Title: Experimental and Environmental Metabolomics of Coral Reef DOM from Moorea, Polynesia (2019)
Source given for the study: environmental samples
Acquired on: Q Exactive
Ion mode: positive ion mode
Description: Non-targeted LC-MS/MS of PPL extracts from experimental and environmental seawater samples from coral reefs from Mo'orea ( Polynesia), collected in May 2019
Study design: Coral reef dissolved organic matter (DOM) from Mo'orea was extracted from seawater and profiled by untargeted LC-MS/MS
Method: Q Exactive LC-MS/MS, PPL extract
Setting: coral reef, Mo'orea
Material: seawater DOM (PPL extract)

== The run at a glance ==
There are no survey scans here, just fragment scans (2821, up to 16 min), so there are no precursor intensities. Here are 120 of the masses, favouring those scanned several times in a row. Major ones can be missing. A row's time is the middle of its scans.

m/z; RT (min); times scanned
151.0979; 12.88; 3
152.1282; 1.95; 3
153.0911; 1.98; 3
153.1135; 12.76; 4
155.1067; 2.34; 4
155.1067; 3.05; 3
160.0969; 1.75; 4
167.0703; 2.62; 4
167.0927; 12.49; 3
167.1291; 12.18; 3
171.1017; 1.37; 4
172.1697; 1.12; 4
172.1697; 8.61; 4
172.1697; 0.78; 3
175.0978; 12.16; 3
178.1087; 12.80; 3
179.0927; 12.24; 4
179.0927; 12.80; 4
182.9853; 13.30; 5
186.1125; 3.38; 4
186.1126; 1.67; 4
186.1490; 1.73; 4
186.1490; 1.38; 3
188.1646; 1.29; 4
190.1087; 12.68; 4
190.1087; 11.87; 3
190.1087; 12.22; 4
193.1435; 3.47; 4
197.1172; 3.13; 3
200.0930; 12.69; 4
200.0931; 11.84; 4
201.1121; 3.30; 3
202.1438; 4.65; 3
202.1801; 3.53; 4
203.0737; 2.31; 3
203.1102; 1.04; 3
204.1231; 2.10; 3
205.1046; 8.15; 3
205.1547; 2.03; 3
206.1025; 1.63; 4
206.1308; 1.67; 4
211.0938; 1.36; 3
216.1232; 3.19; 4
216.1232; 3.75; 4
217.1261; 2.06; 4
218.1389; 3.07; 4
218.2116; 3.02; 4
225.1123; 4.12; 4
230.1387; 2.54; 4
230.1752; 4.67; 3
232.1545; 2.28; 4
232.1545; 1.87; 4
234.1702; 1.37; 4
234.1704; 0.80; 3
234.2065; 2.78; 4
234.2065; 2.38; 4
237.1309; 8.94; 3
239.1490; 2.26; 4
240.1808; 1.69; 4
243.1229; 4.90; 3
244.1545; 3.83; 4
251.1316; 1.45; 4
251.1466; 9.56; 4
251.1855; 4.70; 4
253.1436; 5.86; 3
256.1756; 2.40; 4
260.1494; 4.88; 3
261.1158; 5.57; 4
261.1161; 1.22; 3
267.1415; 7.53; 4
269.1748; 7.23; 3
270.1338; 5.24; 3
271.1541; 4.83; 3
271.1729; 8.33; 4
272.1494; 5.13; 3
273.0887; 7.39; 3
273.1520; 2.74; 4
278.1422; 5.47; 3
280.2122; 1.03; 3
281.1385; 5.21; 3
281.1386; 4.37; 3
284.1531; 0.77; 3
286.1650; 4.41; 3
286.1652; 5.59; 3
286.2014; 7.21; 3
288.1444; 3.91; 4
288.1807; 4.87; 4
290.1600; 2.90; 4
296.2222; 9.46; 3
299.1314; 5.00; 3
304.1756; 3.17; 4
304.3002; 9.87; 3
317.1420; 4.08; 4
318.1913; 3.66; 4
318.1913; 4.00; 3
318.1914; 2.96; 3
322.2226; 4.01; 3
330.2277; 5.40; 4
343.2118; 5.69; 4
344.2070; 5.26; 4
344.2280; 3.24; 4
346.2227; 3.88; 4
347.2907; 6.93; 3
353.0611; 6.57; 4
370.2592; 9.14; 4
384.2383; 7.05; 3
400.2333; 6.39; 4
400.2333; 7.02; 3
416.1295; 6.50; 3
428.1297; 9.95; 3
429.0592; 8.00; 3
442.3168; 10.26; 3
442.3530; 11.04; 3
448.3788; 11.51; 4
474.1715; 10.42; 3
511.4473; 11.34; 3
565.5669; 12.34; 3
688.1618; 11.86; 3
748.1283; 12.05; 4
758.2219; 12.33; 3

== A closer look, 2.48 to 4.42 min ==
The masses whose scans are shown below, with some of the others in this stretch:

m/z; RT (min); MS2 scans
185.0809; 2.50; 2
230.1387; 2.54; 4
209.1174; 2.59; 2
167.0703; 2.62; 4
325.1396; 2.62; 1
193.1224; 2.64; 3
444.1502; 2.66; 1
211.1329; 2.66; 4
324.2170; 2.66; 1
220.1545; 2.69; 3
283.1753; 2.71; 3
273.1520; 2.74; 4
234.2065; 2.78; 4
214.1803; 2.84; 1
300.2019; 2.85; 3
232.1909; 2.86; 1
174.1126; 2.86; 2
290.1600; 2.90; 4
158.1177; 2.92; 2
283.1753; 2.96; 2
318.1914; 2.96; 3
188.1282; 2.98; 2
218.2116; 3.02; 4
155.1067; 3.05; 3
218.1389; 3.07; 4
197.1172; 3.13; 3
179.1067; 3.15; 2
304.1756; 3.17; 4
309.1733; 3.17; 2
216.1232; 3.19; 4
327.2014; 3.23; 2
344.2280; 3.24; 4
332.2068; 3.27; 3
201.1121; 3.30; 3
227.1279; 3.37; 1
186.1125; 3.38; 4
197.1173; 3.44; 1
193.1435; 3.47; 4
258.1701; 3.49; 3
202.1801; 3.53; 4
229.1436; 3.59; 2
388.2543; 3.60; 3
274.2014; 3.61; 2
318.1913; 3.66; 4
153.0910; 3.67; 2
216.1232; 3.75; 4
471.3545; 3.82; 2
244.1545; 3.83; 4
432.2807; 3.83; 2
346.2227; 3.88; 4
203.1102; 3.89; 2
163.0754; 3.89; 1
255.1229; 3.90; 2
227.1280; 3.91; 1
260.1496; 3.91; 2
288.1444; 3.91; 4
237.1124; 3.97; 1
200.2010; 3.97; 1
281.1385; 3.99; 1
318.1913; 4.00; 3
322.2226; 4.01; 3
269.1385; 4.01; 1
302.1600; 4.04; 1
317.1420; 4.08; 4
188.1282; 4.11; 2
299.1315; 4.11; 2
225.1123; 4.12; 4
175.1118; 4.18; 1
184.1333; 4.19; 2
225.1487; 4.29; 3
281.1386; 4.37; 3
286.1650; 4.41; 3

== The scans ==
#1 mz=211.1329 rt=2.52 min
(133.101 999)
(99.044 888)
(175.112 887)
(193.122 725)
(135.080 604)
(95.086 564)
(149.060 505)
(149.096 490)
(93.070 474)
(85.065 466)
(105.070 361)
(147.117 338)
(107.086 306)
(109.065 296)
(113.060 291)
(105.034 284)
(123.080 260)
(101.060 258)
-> The ion is C12H19O3+.
Fragment ions:
- m/z 85.065 C5H9O+ (C7H10O2 lost)
- m/z 93.070 C7H9+ (C5H10O3 lost)
- m/z 95.086 C7H11+ (C5H8O3 lost)
- m/z 99.044 C5H7O2+ (C7H12O lost)
- m/z 101.060 C5H9O2+ (C7H10O lost)
- m/z 105.034 C7H5O+
- m/z 105.070 C8H9+ (C4H10O3 lost)
- m/z 107.086 C8H11+ (C4H8O3 lost)
- m/z 109.065 C7H9O+ (C5H10O2 lost)
- m/z 113.060 C6H9O2+ (C6H10O lost)
- m/z 147.117 C11H15+ (CH2O2 + H2O lost)
- m/z 149.060 C9H9O2+
- m/z 175.112 C12H15O+ (2 H2O lost)
- m/z 193.122 C12H17O2+ (H2O lost)

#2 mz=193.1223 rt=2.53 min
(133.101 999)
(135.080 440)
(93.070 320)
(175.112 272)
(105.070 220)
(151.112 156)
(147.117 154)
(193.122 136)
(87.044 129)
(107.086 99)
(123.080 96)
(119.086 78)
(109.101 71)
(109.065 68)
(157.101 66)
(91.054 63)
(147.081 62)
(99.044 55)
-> The ion is C12H17O2+.
Fragment ions:
- m/z 87.044 C4H7O2+ (C8H10 lost)
- m/z 91.054 C7H7+ (C5H10O2 lost)
- m/z 93.070 C7H9+ (C5H8O2 lost)
- m/z 99.044 C5H7O2+ (C7H10 lost)
- m/z 105.070 C8H9+ (C4H8O2 lost)
- m/z 107.086 C8H11+ (C4H6O2 lost)
- m/z 109.065 C7H9O+ (C5H8O lost)
- m/z 109.101 C8H13+ (C4H4O2 lost)
- m/z 119.086 C9H11+ (C3H6O2 lost)
- m/z 147.081 C10H11O+ (C2H6O lost)
- m/z 147.117 C11H15+ (CH2O2 lost)
- m/z 151.112 C10H15O+ (C2H2O lost)
- m/z 157.101 C12H13+ (2 H2O lost)
- m/z 175.112 C12H15O+ (H2O lost)
- m/z 193.122 C12H17O2+ (precursor)

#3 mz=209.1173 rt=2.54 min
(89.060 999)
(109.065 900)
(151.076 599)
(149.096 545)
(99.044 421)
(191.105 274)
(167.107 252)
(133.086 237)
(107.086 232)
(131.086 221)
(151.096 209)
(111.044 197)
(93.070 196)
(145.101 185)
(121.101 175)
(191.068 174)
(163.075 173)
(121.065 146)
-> The ion is C12H17O3+.
Fragment ions:
- m/z 93.070 C7H9+ (C5H8O3 lost)
- m/z 99.044 C5H7O2+ (C7H10O lost)
- m/z 107.086 C8H11+ (C4H6O3 lost)
- m/z 109.065 C7H9O+ (C5H8O2 lost)
- m/z 111.044 C6H7O2+ (C6H10O lost)
- m/z 121.065 C8H9O+ (C4H8O2 lost)
- m/z 131.086 C10H11+ (C2H6O3 lost)
- m/z 145.101 C11H13+ (CH2O2 + H2O lost)
- m/z 151.076 C9H11O2+ (C3H6O lost)
- m/z 163.075 C10H11O2+ (C2H6O lost)
- m/z 167.107 C10H15O2+ (C2H2O lost)

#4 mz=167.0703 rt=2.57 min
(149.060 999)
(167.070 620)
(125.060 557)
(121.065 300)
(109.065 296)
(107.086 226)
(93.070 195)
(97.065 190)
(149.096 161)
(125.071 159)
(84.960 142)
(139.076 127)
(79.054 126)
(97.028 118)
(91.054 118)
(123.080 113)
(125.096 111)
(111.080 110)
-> The ion is C9H11O3+.
Fragment ions:
- m/z 79.054 C6H7+ (C3H4O3 lost)
- m/z 91.054 C7H7+ (C2H4O3 lost)
- m/z 93.070 C7H9+ (C2H2O3 lost)
- m/z 97.028 C5H5O2+ (C4H6O lost)
- m/z 97.065 C6H9O+ (C3H2O2 lost)
- m/z 109.065 C7H9O+ (C2H2O2 lost)
- m/z 111.080 C7H11O+ (C2O2 lost)
- m/z 121.065 C8H9O+ (CH2O2 lost)
- m/z 125.060 C7H9O2+ (C2H2O lost)
- m/z 139.076 C8H11O2+ (CO lost)
- m/z 149.060 C9H9O2+ (H2O lost)
- m/z 167.070 C9H11O3+ (precursor)

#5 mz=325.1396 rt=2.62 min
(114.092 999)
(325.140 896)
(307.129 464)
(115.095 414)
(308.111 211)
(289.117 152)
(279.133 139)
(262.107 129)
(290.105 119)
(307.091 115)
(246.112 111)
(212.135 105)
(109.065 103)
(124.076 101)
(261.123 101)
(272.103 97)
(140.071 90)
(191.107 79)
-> The ion is C15H21N2O6+.
Fragment ions:
- m/z 109.065 C7H9O+
- m/z 114.092 C6H12NO+
- m/z 124.076 C7H10NO+
- m/z 140.071 C7H10NO2+ (C8H11NO4 lost)
- m/z 191.107 C12H15O2+ (C3H6N2O4 lost)
- m/z 246.112 C14H16NO3+ (CH5NO3 lost)
- m/z 261.123 C14H17N2O3+ (CH2O2 + H2O lost)
- m/z 262.107 C14H16NO4+ (CH5NO2 lost)
- m/z 307.129 C15H19N2O5+ (H2O lost)
- m/z 325.140 C15H21N2O6+ (precursor)

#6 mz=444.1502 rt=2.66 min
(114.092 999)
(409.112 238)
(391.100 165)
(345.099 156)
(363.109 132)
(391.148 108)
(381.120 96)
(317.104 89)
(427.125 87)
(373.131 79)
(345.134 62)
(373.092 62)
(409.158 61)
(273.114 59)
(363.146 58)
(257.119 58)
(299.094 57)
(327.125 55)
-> The ion is C19H26NO11+.
Fragment ions:
- m/z 363.109 C18H19O8+
- m/z 373.092 C19H17O8+
- m/z 391.148 C16H25NO10+•
- m/z 427.125 C19H23O11+ (NH3 lost)

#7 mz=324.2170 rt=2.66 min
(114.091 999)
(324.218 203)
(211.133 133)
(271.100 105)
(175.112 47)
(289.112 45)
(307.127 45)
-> Likely formula C18H29NO4 ([M+H]+, ion C18H30NO4+).
Fragment ions:
- m/z 114.091 C6H12NO+
- m/z 175.112 C12H15O+ (C6H15NO3 lost)
- m/z 211.133 C12H19O3+ (C6H11NO lost)
- m/z 324.218 C18H30NO4+ (precursor)

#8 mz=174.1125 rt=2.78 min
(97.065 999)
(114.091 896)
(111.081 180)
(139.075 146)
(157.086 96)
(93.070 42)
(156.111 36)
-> The ion is C8H16NO3+.
Fragment ions:
- m/z 93.070 C7H9+
- m/z 97.065 C6H9O+ (C2H7NO2 lost)
- m/z 111.081 C7H11O+ (CH5NO2 lost)
- m/z 114.091 C6H12NO+ (C2H4O2 lost)
- m/z 139.075 C8H11O2+ (H2O + NH3 lost)
- m/z 157.086 C8H13O3+ (NH3 lost)

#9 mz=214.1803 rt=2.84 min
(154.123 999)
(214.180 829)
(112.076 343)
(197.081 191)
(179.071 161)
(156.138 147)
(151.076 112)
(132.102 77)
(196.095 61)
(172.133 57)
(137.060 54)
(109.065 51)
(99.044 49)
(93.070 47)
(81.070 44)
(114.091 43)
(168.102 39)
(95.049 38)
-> The ion is C12H24NO2+.
Fragment ions:
- m/z 81.070 C6H9+ (C6H15NO2 lost)
- m/z 93.070 C7H9+
- m/z 99.044 C5H7O2+ (C7H17N lost)
- m/z 109.065 C7H9O+
- m/z 112.076 C6H10NO+ (C6H14O lost)
- m/z 114.091 C6H12NO+ (C6H12O lost)
- m/z 132.102 C6H14NO2+ (C6H10 lost)
- m/z 154.123 C9H16NO+ (C3H8O lost)
- m/z 156.138 C9H18NO+ (C3H6O lost)
- m/z 172.133 C9H18NO2+ (C3H6 lost)
- m/z 214.180 C12H24NO2+ (precursor)

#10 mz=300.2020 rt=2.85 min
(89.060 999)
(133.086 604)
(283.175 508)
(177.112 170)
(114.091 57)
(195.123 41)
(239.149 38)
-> C12H26O7, seen as [M+NH4]+; assigned to Hexaethylene glycol, OCCOCCOCCOCCOCCOCCO. Likely class: Organooxygen compounds.
Fragment ions:
- m/z 89.060 C4H9O2+
- m/z 195.123 C8H19O5+ (C4H11NO2 lost)
- m/z 283.175 C12H27O7+ (NH3 lost)
Structure candidates for C12H26O7 [M+NH4]+, most likely first:
- Hexaethylene glycol, OCCOCCOCCOCCOCCOCCO (95%)
- something else (5%)

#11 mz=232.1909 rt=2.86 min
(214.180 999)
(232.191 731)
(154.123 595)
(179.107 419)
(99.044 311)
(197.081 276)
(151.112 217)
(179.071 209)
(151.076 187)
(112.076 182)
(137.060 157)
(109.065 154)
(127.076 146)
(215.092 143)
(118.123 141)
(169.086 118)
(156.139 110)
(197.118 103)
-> Likely formula C12H25NO3 ([M+H]+, ion C12H26NO3+).
Fragment ions:
- m/z 99.044 C5H7O2+
- m/z 109.065 C7H9O+
- m/z 112.076 C6H10NO+
- m/z 118.123 C6H16NO+ (C6H10O2 lost)
- m/z 127.076 C7H11O2+
- m/z 151.112 C10H15O+
- m/z 154.123 C9H16NO+
- m/z 156.139 C9H18NO+ (C3H8O2 lost)
- m/z 214.180 C12H24NO2+ (H2O lost)
- m/z 232.191 C12H26NO3+ (precursor)

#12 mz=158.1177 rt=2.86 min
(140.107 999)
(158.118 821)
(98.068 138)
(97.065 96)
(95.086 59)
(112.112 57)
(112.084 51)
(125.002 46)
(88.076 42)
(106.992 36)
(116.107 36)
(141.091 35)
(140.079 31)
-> Likely formula C8H15NO2 ([M+H]+, ion C8H16NO2+).
Fragment ions:
- m/z 88.076 C4H10NO+ (C4H6O lost)
- m/z 95.086 C7H11+ (CH5NO2 lost)
- m/z 97.065 C6H9O+ (C2H7NO lost)
- m/z 112.112 C7H14N+ (CH2O2 lost)
- m/z 140.107 C8H14NO+ (H2O lost)
- m/z 158.118 C8H16NO2+ (precursor)

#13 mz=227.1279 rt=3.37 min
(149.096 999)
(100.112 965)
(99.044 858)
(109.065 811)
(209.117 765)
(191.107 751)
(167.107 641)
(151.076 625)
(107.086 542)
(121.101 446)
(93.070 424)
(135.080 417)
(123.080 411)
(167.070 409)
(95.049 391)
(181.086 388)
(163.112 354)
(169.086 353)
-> Likely formula C12H18O4 ([M+H]+, ion C12H19O4+).
Fragment ions:
- m/z 93.070 C7H9+ (C5H10O4 lost)
- m/z 95.049 C6H7O+ (C6H12O3 lost)
- m/z 99.044 C5H7O2+ (C7H12O2 lost)
- m/z 107.086 C8H11+ (C4H8O4 lost)
- m/z 109.065 C7H9O+ (C5H10O3 lost)
- m/z 151.076 C9H11O2+ (C3H8O2 lost)
- m/z 163.112 C11H15O+ (CH2O2 + H2O lost)
- m/z 167.070 C9H11O3+ (C3H8O lost)
- m/z 167.107 C10H15O2+ (C2H4O2 lost)
- m/z 169.086 C9H13O3+ (C3H6O lost)
- m/z 181.086 C10H13O3+ (C2H6O lost)
- m/z 191.107 C12H15O2+ (2 H2O lost)
- m/z 209.117 C12H17O3+ (H2O lost)

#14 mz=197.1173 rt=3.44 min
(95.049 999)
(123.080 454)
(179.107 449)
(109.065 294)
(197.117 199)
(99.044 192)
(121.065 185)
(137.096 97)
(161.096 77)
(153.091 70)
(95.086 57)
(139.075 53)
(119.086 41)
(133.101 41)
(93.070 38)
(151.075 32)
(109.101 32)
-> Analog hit: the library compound | C=CCc1cc(OC)c(O)cc1C | [M+H]+ | delta +18.0106 | +H2O. That gives C11H17O3+. Treat the relationship as a lead only.
Fragment ions:
- m/z 93.070 C7H9+ (C4H8O3 lost)
- m/z 95.049 C6H7O+ (C5H10O2 lost)
- m/z 95.086 C7H11+ (C4H6O3 lost)
- m/z 109.065 C7H9O+ (C4H8O2 lost)
- m/z 109.101 C8H13+ (C3H4O3 lost)
- m/z 119.086 C9H11+ (C2H6O3 lost)
- m/z 121.065 C8H9O+ (C3H8O2 lost)
- m/z 137.096 C9H13O+ (C2H4O2 lost)
- m/z 139.075 C8H11O2+ (C3H6O lost)
- m/z 151.075 C9H11O2+ (C2H6O lost)
- m/z 161.096 C11H13O+ (2 H2O lost)
- m/z 179.107 C11H15O2+ (H2O lost)
- m/z 197.117 C11H17O3+ (precursor)

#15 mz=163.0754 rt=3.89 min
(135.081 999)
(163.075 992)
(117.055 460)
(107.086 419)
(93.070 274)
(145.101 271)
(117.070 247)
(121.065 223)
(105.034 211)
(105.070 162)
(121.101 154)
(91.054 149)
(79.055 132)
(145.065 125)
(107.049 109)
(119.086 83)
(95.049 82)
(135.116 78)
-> The ion is C10H11O2+.
Fragment ions:
- m/z 79.055 C6H7+ (C4H4O2 lost)
- m/z 91.054 C7H7+ (C3H4O2 lost)
- m/z 93.070 C7H9+ (C3H2O2 lost)
- m/z 95.049 C6H7O+ (C4H4O lost)
- m/z 105.034 C7H5O+ (C3H6O lost)
- m/z 105.070 C8H9+ (C2H2O2 lost)
- m/z 107.049 C7H7O+ (C3H4O lost)
- m/z 107.086 C8H11+ (C2O2 lost)
- m/z 117.070 C9H9+ (CH2O2 lost)
- m/z 119.086 C9H11+ (CO2 lost)
- m/z 121.065 C8H9O+ (C2H2O lost)
- m/z 145.065 C10H9O+ (H2O lost)
- m/z 163.075 C10H11O2+ (precursor)

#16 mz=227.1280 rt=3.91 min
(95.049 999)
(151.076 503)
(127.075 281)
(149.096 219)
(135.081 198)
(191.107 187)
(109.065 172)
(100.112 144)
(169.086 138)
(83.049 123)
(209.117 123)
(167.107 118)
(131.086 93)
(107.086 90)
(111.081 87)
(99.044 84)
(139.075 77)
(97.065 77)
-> The ion is C12H19O4+.
Fragment ions:
- m/z 83.049 C5H7O+ (C7H12O3 lost)
- m/z 95.049 C6H7O+ (C6H12O3 lost)
- m/z 97.065 C6H9O+ (C6H10O3 lost)
- m/z 99.044 C5H7O2+ (C7H12O2 lost)
- m/z 107.086 C8H11+ (C4H8O4 lost)
- m/z 109.065 C7H9O+ (C5H10O3 lost)
- m/z 111.081 C7H11O+ (C5H8O3 lost)
- m/z 127.075 C7H11O2+ (C5H8O2 lost)
- m/z 131.086 C10H11+
- m/z 139.075 C8H11O2+ (C4H8O2 lost)
- m/z 151.076 C9H11O2+ (C3H8O2 lost)
- m/z 167.107 C10H15O2+ (C2H4O2 lost)
- m/z 169.086 C9H13O3+ (C3H6O lost)
- m/z 191.107 C12H15O2+ (2 H2O lost)
- m/z 209.117 C12H17O3+ (H2O lost)

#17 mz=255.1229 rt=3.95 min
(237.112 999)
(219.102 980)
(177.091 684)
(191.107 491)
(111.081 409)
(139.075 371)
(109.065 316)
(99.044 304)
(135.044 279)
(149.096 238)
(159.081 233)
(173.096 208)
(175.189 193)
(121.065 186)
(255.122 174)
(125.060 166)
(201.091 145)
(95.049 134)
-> The ion is C13H19O5+.
Fragment ions:
- m/z 95.049 C6H7O+ (C7H12O4 lost)
- m/z 99.044 C5H7O2+ (C8H12O3 lost)
- m/z 109.065 C7H9O+ (C6H10O4 lost)
- m/z 111.081 C7H11O+ (C6H8O4 lost)
- m/z 121.065 C8H9O+ (C5H10O4 lost)
- m/z 125.060 C7H9O2+ (C6H10O3 lost)
- m/z 135.044 C8H7O2+ (C5H12O3 lost)
- m/z 139.075 C8H11O2+ (C5H8O3 lost)
- m/z 159.081 C11H11O+
- m/z 173.096 C12H13O+
- m/z 177.091 C11H13O2+ (C2H6O3 lost)
- m/z 191.107 C12H15O2+ (CH2O2 + H2O lost)
- m/z 201.091 C13H13O2+ (3 H2O lost)
- m/z 219.102 C13H15O3+ (2 H2O lost)
- m/z 237.112 C13H17O4+ (H2O lost)
- m/z 255.122 C13H19O5+ (precursor)

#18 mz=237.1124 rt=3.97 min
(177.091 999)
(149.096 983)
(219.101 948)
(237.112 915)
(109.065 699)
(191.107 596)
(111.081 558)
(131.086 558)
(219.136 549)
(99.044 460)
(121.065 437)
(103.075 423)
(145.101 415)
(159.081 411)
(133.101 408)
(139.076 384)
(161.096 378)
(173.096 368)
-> The ion is C13H17O4+.
Fragment ions:
- m/z 99.044 C5H7O2+ (C8H10O2 lost)
- m/z 103.075 C5H11O2+ (C8H6O2 lost)
- m/z 109.065 C7H9O+ (C6H8O3 lost)
- m/z 111.081 C7H11O+ (C6H6O3 lost)
- m/z 121.065 C8H9O+ (C5H8O3 lost)
- m/z 131.086 C10H11+ (C3H6O4 lost)
- m/z 139.076 C8H11O2+ (C5H6O2 lost)
- m/z 145.101 C11H13+ (C2H4O4 lost)
- m/z 159.081 C11H11O+ (C2H6O3 lost)
- m/z 161.096 C11H13O+ (C2H4O3 lost)
- m/z 173.096 C12H13O+ (CH2O2 + H2O lost)
- m/z 177.091 C11H13O2+ (C2H4O2 lost)
- m/z 191.107 C12H15O2+ (CH2O2 lost)
- m/z 219.101 C13H15O3+ (H2O lost)
- m/z 237.112 C13H17O4+ (precursor)

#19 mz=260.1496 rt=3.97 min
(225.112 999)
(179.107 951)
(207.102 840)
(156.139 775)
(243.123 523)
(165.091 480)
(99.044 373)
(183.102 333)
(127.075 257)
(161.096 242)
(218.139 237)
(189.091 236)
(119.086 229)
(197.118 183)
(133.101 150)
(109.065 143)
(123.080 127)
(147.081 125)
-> The ion is C12H22NO5+.
Fragment ions:
- m/z 99.044 C5H7O2+ (C7H15NO3 lost)
- m/z 109.065 C7H9O+ (C5H13NO4 lost)
- m/z 119.086 C9H11+
- m/z 127.075 C7H11O2+ (C5H11NO3 lost)
- m/z 147.081 C10H11O+
- m/z 156.139 C9H18NO+ (C3H4O4 lost)
- m/z 161.096 C11H13O+
- m/z 165.091 C10H13O2+
- m/z 179.107 C11H15O2+
- m/z 183.102 C10H15O3+ (C2H7NO2 lost)
- m/z 189.091 C12H13O2+
- m/z 197.118 C11H17O3+ (CH5NO2 lost)
- m/z 207.102 C12H15O3+ (2 H2O + NH3 lost)
- m/z 218.139 C10H20NO4+ (C2H2O lost)
- m/z 225.112 C12H17O4+ (H2O + NH3 lost)
- m/z 243.123 C12H19O5+ (NH3 lost)

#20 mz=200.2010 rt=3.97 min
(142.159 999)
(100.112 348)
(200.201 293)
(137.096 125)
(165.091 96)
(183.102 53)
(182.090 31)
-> Likely formula C12H25NO ([M+H]+, ion C12H26NO+).
Fragment ions:
- m/z 100.112 C6H14N+ (C6H12O lost)
- m/z 142.159 C9H20N+ (C3H6O lost)
- m/z 200.201 C12H26NO+ (precursor)
Structure candidates for C12H25NO [M+H]+, most likely first:
- 4-(dibutylamino)butan-2-one, CCCCN(CCCC)CCC(C)=O (11%)
- something else (89%)

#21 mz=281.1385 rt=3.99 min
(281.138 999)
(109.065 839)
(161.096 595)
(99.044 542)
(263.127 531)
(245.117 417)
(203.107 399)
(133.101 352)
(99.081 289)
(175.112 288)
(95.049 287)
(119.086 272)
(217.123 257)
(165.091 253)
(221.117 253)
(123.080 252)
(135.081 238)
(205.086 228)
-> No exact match. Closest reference: Dihydroartemisinin, CC1CCC2C(C)C(O)OC3OC4(C)CCC1C32OO4 ([M+H-2H2O]+ 249.1485), shifted by +31.9898 (+O2). That gives C15H21O5+. Treat the relationship as a lead only.
Fragment ions:
- m/z 95.049 C6H7O+ (C9H14O4 lost)
- m/z 99.044 C5H7O2+ (C10H14O3 lost)
- m/z 109.065 C7H9O+ (C8H12O4 lost)
- m/z 119.086 C9H11+ (C6H10O5 lost)
- m/z 161.096 C11H13O+ (C4H8O4 lost)
- m/z 165.091 C10H13O2+ (C5H8O3 lost)
- m/z 175.112 C12H15O+ (C3H6O4 lost)
- m/z 203.107 C13H15O2+ (C2H6O3 lost)
- m/z 205.086 C12H13O3+ (C3H8O2 lost)
- m/z 217.123 C14H17O2+ (CH2O2 + H2O lost)
- m/z 221.117 C13H17O3+ (C2H4O2 lost)
- m/z 245.117 C15H17O3+ (2 H2O lost)
- m/z 263.127 C15H19O4+ (H2O lost)
- m/z 281.138 C15H21O5+ (precursor)

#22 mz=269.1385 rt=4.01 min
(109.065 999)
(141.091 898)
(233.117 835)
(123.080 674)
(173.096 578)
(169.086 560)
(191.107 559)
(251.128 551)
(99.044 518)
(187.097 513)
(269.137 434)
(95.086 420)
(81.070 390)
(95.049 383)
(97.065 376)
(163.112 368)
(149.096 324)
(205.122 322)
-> The ion is C14H21O5+.
Fragment ions:
- m/z 81.070 C6H9+ (C8H12O5 lost)
- m/z 95.049 C6H7O+ (C8H14O4 lost)
- m/z 95.086 C7H11+ (C7H10O5 lost)
- m/z 97.065 C6H9O+ (C8H12O4 lost)
- m/z 99.044 C5H7O2+ (C9H14O3 lost)
- m/z 109.065 C7H9O+ (C7H12O4 lost)
- m/z 141.091 C8H13O2+ (C6H8O3 lost)
- m/z 163.112 C11H15O+ (C3H6O4 lost)
- m/z 169.086 C9H13O3+ (C5H8O2 lost)
- m/z 173.096 C12H13O+
- m/z 187.097 C9H15O4+ (C5H6O lost)
- m/z 191.107 C12H15O2+ (C2H6O3 lost)
- m/z 205.122 C13H17O2+ (CH2O2 + H2O lost)
- m/z 233.117 C14H17O3+ (2 H2O lost)
- m/z 251.128 C14H19O4+ (H2O lost)
- m/z 269.137 C14H21O5+ (precursor)

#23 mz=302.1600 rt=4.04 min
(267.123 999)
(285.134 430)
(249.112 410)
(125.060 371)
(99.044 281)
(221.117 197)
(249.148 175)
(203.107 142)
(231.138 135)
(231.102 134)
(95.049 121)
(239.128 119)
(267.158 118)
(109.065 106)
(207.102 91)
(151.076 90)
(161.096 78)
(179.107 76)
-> Likely formula C14H20O6 ([M+NH4]+, ion C14H24NO6+).
Fragment ions:
- m/z 95.049 C6H7O+
- m/z 99.044 C5H7O2+
- m/z 109.065 C7H9O+ (C7H15NO5 lost)
- m/z 125.060 C7H9O2+ (C7H15NO4 lost)
- m/z 151.076 C9H11O2+ (C5H13NO4 lost)
- m/z 161.096 C11H13O+
- m/z 179.107 C11H15O2+ (C3H9NO4 lost)
- m/z 203.107 C13H15O2+
- m/z 207.102 C12H15O3+
- m/z 221.117 C13H17O3+
- m/z 231.102 C14H15O3+
- m/z 239.128 C13H19O4+ (CH5NO2 lost)
- m/z 249.112 C14H17O4+ (2 H2O + NH3 lost)
- m/z 267.123 C14H19O5+ (H2O + NH3 lost)
- m/z 285.134 C14H21O6+ (NH3 lost)

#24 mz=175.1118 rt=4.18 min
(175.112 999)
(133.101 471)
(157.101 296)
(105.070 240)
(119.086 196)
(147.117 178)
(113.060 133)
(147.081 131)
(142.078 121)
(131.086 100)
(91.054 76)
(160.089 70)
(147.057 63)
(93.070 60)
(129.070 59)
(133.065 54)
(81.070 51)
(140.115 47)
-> The ion is C12H15O+.
Fragment ions:
- m/z 81.070 C6H9+ (C6H6O lost)
- m/z 91.054 C7H7+ (C5H8O lost)
- m/z 93.070 C7H9+ (C5H6O lost)
- m/z 105.070 C8H9+ (C4H6O lost)
- m/z 119.086 C9H11+ (C3H4O lost)
- m/z 129.070 C10H9+ (C2H6O lost)
- m/z 131.086 C10H11+ (C2H4O lost)
- m/z 133.065 C9H9O+ (C3H6 lost)
- m/z 142.078 C11H10+•
- m/z 147.081 C10H11O+ (C2H4 lost)
- m/z 147.117 C11H15+ (CO lost)
- m/z 157.101 C12H13+ (H2O lost)
- m/z 160.089 C11H12O+•
- m/z 175.112 C12H15O+ (precursor)

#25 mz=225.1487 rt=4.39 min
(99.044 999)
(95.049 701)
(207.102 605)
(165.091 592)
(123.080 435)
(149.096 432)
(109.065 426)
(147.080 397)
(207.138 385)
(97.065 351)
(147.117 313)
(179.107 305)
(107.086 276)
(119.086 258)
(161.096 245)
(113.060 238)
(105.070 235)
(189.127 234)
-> Likely formula C13H20O3 ([M+H]+, ion C13H21O3+).
Fragment ions:
- m/z 95.049 C6H7O+ (C7H14O2 lost)
- m/z 97.065 C6H9O+ (C7H12O2 lost)
- m/z 99.044 C5H7O2+ (C8H14O lost)
- m/z 105.070 C8H9+ (C5H12O3 lost)
- m/z 107.086 C8H11+ (C5H10O3 lost)
- m/z 109.065 C7H9O+ (C6H12O2 lost)
- m/z 113.060 C6H9O2+ (C7H12O lost)
- m/z 119.086 C9H11+ (C4H10O3 lost)
- m/z 147.080 C10H11O+
- m/z 147.117 C11H15+ (C2H6O3 lost)
- m/z 161.096 C11H13O+
- m/z 165.091 C10H13O2+ (C3H8O lost)
- m/z 179.107 C11H15O2+ (C2H6O lost)
- m/z 189.127 C13H17O+ (2 H2O lost)
- m/z 207.138 C13H19O2+ (H2O lost)

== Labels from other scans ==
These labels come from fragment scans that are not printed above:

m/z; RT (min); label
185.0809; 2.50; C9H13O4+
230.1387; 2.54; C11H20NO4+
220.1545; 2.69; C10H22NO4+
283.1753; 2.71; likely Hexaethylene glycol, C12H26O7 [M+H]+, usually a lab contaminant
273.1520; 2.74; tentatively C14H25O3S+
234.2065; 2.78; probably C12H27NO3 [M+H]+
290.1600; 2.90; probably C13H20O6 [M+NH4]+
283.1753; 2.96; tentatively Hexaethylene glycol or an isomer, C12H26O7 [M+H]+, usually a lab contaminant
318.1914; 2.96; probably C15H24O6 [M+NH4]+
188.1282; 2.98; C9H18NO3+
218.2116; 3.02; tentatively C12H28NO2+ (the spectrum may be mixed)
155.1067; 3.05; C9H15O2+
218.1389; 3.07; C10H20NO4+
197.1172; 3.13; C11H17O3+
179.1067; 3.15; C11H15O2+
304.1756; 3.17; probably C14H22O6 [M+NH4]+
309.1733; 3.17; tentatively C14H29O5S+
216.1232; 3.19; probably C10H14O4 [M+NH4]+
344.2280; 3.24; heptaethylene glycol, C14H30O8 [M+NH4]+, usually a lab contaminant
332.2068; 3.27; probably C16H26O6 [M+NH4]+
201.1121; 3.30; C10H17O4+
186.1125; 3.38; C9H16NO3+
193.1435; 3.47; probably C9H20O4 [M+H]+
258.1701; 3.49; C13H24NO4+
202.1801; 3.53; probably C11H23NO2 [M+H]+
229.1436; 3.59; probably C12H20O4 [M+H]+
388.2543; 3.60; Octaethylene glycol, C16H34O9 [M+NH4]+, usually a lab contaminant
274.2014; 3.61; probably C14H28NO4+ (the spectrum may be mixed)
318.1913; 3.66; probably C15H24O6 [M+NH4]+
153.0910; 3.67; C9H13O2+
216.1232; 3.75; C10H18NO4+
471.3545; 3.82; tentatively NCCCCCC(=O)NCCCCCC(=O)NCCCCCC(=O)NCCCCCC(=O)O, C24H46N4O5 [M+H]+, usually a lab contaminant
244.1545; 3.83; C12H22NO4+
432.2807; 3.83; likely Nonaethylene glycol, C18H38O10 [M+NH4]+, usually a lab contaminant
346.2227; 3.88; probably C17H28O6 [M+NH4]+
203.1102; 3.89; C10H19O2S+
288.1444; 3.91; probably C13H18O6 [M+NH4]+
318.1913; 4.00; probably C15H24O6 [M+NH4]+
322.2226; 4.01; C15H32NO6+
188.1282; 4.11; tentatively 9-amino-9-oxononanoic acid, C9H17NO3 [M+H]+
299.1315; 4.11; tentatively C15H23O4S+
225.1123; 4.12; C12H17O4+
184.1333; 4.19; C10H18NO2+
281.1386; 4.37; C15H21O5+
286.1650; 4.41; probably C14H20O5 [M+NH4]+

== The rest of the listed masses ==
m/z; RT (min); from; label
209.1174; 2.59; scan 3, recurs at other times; C12H17O3+ (perhaps background, or a peak's tail)
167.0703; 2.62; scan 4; C9H11O3+
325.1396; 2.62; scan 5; C15H21N2O6+
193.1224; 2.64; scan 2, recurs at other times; C12H17O2+ (perhaps background, or a peak's tail)
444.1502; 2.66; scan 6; C19H26NO11+
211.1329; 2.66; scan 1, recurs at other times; C12H19O3+ (perhaps background, or a peak's tail)
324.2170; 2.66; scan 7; probably C18H29NO4 [M+H]+
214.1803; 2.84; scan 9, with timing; probably [M+H-H2O]+ of the molecule that gives 232.1909 (C12H25NO3)
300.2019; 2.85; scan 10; Hexaethylene glycol, C12H26O7 [M+NH4]+, usually a lab contaminant
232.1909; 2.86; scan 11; probably C12H25NO3 [M+H]+
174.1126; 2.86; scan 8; C8H16NO3+
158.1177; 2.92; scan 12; probably C8H15NO2 [M+H]+
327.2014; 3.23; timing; probably [M+H]+ of the molecule that gives 344.2280 (heptaethylene glycol), usually a lab contaminant
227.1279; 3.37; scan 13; probably C12H18O4 [M+H]+
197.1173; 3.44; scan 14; C11H17O3+
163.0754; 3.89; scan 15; C10H11O2+
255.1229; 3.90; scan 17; C13H19O5+
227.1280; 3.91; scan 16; C12H19O4+
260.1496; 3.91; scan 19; C12H22NO5+
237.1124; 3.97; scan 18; C13H17O4+
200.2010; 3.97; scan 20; probably C12H25NO [M+H]+
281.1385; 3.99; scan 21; C15H21O5+
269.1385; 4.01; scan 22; C14H21O5+
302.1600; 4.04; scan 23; probably C14H20O6 [M+NH4]+
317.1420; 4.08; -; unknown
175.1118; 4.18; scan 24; C12H15O+
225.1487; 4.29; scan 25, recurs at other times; probably C13H20O3 [M+H]+ (perhaps background, or a peak's tail)

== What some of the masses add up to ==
- At 2.86 min, 2 masses probably come from one molecule, C12H25NO3: 232.1909 [M+H]+ and 214.1803 [M+H-H2O]+.
- At 3.24 min, 2 masses probably come from one molecule, heptaethylene glycol (C14H30O8), usually a lab contaminant: 344.2280 [M+NH4]+ and 327.2014 [M+H]+.